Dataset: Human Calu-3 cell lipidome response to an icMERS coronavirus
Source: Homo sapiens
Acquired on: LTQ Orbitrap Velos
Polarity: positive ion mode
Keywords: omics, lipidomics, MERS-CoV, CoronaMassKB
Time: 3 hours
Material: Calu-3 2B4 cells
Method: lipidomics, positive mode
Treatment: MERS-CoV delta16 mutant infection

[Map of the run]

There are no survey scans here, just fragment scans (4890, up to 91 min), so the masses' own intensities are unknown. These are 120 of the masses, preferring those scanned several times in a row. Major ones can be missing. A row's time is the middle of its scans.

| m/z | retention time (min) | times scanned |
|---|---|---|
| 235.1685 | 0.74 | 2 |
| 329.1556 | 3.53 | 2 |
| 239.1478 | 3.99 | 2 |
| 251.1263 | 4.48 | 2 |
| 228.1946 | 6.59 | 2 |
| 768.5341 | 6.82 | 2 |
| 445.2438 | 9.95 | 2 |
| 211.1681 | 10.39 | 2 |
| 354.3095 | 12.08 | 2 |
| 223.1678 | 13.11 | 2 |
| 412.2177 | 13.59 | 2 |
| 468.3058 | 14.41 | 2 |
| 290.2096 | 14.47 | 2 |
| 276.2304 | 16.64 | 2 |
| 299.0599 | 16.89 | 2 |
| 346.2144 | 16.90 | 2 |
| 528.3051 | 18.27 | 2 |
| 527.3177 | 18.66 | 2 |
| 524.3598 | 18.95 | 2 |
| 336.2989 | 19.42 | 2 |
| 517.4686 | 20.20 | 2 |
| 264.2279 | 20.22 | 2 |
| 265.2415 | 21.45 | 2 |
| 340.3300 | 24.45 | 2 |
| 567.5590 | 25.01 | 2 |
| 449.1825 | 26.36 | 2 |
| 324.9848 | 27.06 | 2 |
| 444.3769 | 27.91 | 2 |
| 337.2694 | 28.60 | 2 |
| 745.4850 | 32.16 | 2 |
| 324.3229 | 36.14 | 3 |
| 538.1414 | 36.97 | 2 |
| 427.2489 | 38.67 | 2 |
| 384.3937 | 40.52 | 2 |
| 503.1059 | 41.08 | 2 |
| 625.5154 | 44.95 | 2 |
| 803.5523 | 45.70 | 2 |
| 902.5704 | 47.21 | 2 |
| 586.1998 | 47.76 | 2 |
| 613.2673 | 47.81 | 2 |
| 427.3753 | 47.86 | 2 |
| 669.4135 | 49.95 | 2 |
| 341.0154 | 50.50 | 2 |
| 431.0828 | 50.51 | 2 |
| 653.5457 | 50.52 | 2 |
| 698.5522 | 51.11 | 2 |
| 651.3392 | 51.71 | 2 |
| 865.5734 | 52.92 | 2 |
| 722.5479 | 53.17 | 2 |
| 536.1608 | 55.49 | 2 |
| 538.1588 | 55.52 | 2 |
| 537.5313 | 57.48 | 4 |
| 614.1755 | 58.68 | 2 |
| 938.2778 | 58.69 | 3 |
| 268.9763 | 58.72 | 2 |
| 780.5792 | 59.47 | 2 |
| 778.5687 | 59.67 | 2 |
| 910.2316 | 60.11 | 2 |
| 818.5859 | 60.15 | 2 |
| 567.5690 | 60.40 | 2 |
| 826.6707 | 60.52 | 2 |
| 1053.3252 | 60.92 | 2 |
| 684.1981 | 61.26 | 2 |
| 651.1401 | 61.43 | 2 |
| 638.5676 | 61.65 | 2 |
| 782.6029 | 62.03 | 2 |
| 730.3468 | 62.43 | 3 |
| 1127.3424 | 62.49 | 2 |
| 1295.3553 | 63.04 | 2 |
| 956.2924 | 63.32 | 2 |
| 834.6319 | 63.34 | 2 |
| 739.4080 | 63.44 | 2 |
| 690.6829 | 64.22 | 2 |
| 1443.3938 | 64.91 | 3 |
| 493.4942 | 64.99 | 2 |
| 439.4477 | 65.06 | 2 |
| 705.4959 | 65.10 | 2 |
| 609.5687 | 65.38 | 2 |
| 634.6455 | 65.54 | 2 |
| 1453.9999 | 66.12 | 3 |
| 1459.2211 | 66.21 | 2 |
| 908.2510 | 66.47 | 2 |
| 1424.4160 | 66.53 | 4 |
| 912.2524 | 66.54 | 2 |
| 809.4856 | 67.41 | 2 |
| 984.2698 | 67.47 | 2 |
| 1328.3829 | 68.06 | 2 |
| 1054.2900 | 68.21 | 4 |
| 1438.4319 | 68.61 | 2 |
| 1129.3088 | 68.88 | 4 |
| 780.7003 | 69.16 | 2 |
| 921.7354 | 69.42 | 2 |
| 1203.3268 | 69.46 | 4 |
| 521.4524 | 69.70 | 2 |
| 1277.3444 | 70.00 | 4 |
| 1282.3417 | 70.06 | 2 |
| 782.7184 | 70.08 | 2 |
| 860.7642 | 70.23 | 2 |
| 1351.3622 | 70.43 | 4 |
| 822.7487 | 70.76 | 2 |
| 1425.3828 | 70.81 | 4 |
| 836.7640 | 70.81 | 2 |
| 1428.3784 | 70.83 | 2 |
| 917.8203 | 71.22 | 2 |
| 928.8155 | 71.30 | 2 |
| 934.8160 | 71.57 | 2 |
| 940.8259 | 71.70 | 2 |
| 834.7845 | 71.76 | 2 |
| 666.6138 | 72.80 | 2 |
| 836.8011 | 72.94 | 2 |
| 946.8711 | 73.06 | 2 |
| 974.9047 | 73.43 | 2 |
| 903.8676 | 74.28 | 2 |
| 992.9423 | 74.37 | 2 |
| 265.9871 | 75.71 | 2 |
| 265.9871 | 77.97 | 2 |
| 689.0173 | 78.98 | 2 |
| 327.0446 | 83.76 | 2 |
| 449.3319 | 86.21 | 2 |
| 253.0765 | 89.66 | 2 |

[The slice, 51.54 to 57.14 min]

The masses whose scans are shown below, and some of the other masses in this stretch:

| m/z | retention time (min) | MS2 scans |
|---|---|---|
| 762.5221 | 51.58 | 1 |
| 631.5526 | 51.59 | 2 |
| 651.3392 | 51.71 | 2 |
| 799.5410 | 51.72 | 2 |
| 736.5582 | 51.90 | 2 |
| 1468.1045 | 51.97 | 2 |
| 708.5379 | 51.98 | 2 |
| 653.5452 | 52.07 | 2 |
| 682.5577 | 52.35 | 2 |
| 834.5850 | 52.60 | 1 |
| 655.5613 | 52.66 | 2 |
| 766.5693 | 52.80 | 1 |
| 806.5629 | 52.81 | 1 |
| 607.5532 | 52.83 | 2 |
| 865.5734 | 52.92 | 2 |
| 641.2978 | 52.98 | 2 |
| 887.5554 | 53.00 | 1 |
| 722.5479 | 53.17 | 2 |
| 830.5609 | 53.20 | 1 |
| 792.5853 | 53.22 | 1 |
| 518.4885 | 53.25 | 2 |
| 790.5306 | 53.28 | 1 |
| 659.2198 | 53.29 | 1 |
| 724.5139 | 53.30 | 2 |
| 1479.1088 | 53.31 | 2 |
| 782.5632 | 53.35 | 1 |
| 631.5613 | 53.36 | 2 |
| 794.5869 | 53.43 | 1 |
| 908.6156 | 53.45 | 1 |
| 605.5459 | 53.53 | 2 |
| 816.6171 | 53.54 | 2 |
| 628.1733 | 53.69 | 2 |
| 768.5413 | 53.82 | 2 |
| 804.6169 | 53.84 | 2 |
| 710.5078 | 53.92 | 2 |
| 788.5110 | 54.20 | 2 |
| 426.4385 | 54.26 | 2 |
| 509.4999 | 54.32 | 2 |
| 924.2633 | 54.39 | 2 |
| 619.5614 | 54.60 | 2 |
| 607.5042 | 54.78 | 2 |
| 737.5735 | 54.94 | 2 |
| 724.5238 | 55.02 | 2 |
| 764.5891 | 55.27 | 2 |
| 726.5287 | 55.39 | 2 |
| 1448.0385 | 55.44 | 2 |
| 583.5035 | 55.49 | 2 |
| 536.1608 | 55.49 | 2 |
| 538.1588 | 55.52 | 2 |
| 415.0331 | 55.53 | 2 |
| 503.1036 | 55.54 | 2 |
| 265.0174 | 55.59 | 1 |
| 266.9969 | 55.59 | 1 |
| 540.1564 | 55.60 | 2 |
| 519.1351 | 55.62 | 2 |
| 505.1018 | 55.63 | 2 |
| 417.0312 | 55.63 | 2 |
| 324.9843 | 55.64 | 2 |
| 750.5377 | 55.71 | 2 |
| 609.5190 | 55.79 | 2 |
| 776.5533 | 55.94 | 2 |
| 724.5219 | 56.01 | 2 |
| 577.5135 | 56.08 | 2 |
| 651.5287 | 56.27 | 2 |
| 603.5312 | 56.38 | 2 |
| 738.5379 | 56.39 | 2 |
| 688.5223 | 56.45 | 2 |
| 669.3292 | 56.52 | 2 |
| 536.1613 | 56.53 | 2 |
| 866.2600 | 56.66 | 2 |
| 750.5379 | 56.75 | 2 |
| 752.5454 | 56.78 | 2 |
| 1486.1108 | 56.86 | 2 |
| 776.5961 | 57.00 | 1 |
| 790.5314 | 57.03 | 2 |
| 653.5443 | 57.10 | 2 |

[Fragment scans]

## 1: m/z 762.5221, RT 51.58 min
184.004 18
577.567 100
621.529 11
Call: Likely formula C40H76NO10P ([M+H]+, ion C40H77NO10P+). Confidence 0.84. Likely class: Glycerophospholipids. A better scan would help confirm this.

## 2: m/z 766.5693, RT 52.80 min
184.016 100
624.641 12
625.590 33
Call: Tentatively the lipid PC 36:3 (C44H82NO8P, [M+H-H2O]+). Confidence 0.51.
Peak assignments:
625.590 C43H77O2+
184.016 C7H7NO3P+

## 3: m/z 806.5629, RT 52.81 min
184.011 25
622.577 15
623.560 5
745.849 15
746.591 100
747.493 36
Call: Ion formula probably C46H81NO8P+.

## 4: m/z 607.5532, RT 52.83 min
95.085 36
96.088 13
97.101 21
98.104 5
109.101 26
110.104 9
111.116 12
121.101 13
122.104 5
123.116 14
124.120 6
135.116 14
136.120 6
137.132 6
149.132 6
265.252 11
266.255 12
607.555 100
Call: Ion formula probably C39H73O4+. The selected precursor is its M+2 isotope peak. Confidence 0.50.

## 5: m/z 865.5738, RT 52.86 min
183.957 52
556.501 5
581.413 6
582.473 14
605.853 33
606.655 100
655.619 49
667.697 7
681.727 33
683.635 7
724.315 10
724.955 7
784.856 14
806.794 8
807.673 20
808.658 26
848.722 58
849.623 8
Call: Ion formula probably C45H86O13P+. This ion alone may not settle the call. Much of the strong signal is not assigned to this ion.

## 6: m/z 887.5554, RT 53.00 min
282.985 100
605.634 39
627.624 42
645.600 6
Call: Probably PI 36:1, C45H85O13P, as [M+Na]+. A better scan would help confirm this. Confidence 0.75.
Peak assignments:
645.600 C39H81O6+
627.624 C40H83O4+

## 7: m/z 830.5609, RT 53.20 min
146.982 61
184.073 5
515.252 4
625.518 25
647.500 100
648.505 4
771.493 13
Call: Likely formula C46H82NO8P ([M+Na]+, ion C46H82NNaO8P+). Confidence 0.78. Likely class: Glycerophospholipids.
Peak assignments:
771.493 C43H73NaO8P+ loss of C3H9N
146.982 C2H5NaO4P+

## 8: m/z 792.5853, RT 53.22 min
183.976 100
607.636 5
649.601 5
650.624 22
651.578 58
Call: Ion formula probably C46H83NO7P+. Confidence 0.73.
Peak assignments:
650.624 C45H80NO+

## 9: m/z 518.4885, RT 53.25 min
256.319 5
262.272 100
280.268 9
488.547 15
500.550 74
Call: The ion is C34H64NO2+. A better scan would help confirm this. Much of the strong signal is not assigned to this ion.

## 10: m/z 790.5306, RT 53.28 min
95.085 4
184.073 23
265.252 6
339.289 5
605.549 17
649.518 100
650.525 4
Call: Ion formula probably C45H77NO8P+. A better scan would help confirm this. Confidence 0.79.
Peak assignments:
649.518 C43H69O4+
605.549 C39H73O4+
339.289 C21H39O3+
265.252 C18H33O+
184.073 C5H15NO4P+

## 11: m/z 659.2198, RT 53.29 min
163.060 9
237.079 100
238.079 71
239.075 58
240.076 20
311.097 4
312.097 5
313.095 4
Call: Formula candidates: C23H39N4O18+, score 0.13. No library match.

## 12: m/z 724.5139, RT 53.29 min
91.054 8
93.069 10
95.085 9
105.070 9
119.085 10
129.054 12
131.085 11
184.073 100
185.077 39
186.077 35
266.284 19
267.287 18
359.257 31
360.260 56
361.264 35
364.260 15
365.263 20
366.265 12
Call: Ion formula probably C41H73NO7P+. Confidence 0.88. Likely class: Glycerophospholipids. The selected precursor is its M+2 isotope peak.

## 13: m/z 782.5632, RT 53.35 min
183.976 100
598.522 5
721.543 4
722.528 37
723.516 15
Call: Likely formula C44H80NO8P ([M+H]+, ion C44H81NO8P+). Confidence 0.80. Likely class: Glycerophospholipids. A better scan would help confirm this.
Peak assignments:
723.516 C41H74NO7P+•

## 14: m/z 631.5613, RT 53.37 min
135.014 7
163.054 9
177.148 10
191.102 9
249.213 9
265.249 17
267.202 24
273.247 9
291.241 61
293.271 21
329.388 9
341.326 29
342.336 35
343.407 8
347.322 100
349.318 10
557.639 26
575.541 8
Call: Ion formula probably C41H75O4+. A better scan would help confirm this. Much of the strong signal is not assigned to this ion.

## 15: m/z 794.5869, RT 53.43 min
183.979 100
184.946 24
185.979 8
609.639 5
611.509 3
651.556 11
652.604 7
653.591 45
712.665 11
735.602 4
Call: Ion formula probably C42H85NO10P+. A better scan would help confirm this. Confidence 0.72.
Peak assignments:
651.556 C40H75O6+
185.979 C2H5NO7P+

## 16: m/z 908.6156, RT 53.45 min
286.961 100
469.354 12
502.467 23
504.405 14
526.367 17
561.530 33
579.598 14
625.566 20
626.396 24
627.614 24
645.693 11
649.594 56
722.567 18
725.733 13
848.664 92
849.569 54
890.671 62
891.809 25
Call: Ion formula probably C47H91NO13P+. A better scan would help confirm this.

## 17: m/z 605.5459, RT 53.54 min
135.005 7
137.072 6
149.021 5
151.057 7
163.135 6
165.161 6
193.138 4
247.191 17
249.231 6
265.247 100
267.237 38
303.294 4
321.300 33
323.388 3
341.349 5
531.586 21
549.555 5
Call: Ion formula probably C39H73O4+.

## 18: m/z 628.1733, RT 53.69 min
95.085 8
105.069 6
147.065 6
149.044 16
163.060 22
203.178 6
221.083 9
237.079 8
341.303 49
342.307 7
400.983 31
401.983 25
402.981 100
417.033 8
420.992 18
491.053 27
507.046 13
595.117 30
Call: Small ions: 105.069 C8H9+, 95.085 C7H11+. No formula scored well. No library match.

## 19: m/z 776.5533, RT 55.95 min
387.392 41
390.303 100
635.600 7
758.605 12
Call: The ion is C45H79NO7P+. Confidence 0.98. Likely class: Glycerophospholipids. A better scan would help confirm this.

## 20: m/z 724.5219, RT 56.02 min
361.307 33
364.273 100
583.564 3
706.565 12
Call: Probably PE 36:3, C41H76NO8P, as [M+H-H2O]+. Confidence 0.80.

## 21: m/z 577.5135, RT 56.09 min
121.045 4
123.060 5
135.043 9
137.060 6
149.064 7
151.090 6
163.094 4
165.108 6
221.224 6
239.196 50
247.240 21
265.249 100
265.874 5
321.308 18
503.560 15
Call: Ion formula probably C37H69O4+. A better scan would help confirm this.

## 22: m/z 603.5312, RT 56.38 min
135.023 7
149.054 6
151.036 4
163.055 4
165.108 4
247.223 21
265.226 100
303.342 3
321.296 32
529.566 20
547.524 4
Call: The ion is C39H71O4+. A better scan would help confirm this. Much of the strong signal is not assigned to this ion.

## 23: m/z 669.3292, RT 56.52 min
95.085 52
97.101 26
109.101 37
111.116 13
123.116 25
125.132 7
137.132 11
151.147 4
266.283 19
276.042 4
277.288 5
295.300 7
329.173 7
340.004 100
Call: Small ions: 137.132 C10H17+, 125.132 C9H17+, 123.116 C9H15+, 111.116 C8H15+, 109.101 C8H13+, 97.101 C7H13+, 95.085 C7H11+. No formula scored well. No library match.

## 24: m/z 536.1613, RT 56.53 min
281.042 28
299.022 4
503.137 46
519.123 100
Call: Likely siloxane background ion. A better scan would help confirm this. Confidence 0.93.

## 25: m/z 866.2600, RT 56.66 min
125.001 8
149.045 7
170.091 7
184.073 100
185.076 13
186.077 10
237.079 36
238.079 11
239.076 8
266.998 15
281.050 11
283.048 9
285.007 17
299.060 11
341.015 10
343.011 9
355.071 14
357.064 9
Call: Small ions: 149.045 C6H5N4O+. No formula scored well. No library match.

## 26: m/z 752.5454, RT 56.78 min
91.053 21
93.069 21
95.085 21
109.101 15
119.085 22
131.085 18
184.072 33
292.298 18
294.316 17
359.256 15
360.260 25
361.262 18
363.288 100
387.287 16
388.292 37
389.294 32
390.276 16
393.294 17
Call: Small ions: 131.085 C10H11+, 119.085 C9H11+, 109.101 C8H13+, 95.085 C7H11+, 93.069 C7H9+, 91.053 C7H7+. No formula scored well. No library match.

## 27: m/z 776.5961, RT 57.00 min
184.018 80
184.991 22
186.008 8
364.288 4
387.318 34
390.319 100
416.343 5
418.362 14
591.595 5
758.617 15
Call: Ion formula probably C46H82NO8+. A better scan would help confirm this. Much of the strong signal is not assigned to this ion.

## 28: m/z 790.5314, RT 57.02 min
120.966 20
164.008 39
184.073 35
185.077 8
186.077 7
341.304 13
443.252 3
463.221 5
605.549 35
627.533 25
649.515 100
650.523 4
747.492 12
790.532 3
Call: Ion formula probably C43H78NNaO8P+. A better scan would help confirm this. Confidence 0.77.
Peak assignments:
790.532 C43H78NNaO8P+ precursor
747.492 C41H73NaO8P+ loss of C2H5N
649.515 C41H70NaO4+
463.221 C23H37NaO6P+
341.304 C21H41O3+
164.008 C2H8NNaO4P+

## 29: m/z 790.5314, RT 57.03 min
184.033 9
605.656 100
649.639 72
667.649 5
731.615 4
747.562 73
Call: Ion formula probably C45H77NO8P+. A better scan would help confirm this. Much of the strong signal is not assigned to this ion.

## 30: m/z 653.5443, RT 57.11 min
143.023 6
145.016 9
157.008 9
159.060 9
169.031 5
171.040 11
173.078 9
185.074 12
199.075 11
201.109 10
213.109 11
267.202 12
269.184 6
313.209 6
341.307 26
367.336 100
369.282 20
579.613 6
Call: The ion is C43H73O4+. Confidence 0.96. Likely class: Glycerolipids. A better scan would help confirm this.
Peak assignments:
367.336 C27H43+
199.075 C13H11O2+

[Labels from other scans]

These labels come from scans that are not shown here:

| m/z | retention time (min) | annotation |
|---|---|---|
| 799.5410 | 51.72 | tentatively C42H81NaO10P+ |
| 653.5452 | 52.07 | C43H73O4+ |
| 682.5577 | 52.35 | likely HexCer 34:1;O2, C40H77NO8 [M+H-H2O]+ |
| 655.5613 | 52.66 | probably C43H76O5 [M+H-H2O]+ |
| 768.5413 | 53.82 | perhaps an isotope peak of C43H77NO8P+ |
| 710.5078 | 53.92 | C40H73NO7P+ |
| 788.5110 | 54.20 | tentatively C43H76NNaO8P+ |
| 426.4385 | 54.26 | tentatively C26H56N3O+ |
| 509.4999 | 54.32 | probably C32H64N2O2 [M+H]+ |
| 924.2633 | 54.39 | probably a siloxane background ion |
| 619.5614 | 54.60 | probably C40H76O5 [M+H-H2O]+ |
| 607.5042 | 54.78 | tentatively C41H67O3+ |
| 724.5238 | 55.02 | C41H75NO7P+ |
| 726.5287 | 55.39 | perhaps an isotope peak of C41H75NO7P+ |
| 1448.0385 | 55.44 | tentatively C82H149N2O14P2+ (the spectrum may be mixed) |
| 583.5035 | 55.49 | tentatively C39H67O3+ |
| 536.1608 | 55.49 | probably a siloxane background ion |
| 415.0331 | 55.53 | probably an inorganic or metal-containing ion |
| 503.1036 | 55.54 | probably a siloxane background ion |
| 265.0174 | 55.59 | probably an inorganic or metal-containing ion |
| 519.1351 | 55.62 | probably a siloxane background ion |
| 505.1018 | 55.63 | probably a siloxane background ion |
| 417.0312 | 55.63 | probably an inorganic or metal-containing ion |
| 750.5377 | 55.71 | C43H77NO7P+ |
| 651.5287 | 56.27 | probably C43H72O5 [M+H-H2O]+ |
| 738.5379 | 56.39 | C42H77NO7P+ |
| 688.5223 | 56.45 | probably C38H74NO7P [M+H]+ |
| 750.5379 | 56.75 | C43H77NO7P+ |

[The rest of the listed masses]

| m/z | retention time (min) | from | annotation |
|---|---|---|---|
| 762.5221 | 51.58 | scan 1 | probably C40H76NO10P [M+H]+ |
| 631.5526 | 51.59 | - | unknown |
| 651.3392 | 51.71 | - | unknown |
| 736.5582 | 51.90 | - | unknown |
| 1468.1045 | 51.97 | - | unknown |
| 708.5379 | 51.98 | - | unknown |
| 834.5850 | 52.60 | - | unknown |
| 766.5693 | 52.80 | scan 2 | tentatively PC 36:3, C44H82NO8P [M+H-H2O]+ |
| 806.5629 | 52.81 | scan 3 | tentatively C46H81NO8P+ |
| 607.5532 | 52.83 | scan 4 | perhaps an isotope peak of C39H73O4+ |
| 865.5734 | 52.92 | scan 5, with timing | probably [M+H]+ of the molecule that gives 887.5554 (likely PI 36:1) |
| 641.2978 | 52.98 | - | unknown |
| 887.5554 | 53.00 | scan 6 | likely PI 36:1, C45H85O13P [M+Na]+ |
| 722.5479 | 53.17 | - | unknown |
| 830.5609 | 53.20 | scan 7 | probably C46H82NO8P [M+Na]+ |
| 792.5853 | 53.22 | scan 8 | tentatively C46H83NO7P+ |
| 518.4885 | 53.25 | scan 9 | probably C34H64NO2+ (the spectrum may be mixed) |
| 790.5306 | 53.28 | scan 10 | tentatively C45H77NO8P+ |
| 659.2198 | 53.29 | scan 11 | unknown |
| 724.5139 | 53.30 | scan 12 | perhaps an isotope peak of C41H73NO7P+ |
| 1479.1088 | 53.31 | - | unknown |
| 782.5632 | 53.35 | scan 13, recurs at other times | probably C44H80NO8P [M+H]+ (perhaps background, or a peak's tail) |
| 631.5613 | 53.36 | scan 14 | tentatively C41H75O4+ (the spectrum may be mixed) |
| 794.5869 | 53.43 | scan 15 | tentatively C42H85NO10P+ |
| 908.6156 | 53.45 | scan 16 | tentatively C47H91NO13P+ |
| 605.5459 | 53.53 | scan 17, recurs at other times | tentatively C39H73O4+ (perhaps background, or a peak's tail) |
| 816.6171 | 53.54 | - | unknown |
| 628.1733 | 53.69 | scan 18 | unknown |
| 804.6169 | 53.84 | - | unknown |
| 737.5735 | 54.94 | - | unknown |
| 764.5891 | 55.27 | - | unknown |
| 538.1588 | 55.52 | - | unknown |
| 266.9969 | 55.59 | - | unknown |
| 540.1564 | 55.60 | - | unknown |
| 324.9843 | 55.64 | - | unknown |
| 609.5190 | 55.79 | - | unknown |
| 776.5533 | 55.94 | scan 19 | probably C45H79NO7P+ |
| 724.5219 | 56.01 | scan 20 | likely PE 36:3, C41H76NO8P [M+H-H2O]+ |
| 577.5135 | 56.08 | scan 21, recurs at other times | tentatively C37H69O4+ (perhaps background, or a peak's tail) |
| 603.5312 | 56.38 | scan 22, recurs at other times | probably C39H71O4+ (the spectrum may be mixed) (perhaps background, or a peak's tail) |
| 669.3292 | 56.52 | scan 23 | unknown |
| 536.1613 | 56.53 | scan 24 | probably a siloxane background ion |
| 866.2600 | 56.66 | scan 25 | unknown |
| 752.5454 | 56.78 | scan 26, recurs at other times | unknown (perhaps background, or a peak's tail) |
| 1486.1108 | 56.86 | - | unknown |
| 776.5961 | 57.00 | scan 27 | tentatively C46H82NO8+ (the spectrum may be mixed) |
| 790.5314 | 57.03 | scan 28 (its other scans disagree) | tentatively C43H78NNaO8P+ |
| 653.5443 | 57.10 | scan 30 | probably C43H73O4+ |

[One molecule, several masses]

- At 53.00 min, 2 masses probably come from one molecule, likely PI 36:1 (C45H85O13P): 887.5554 [M+Na]+ and 865.5734 [M+H]+.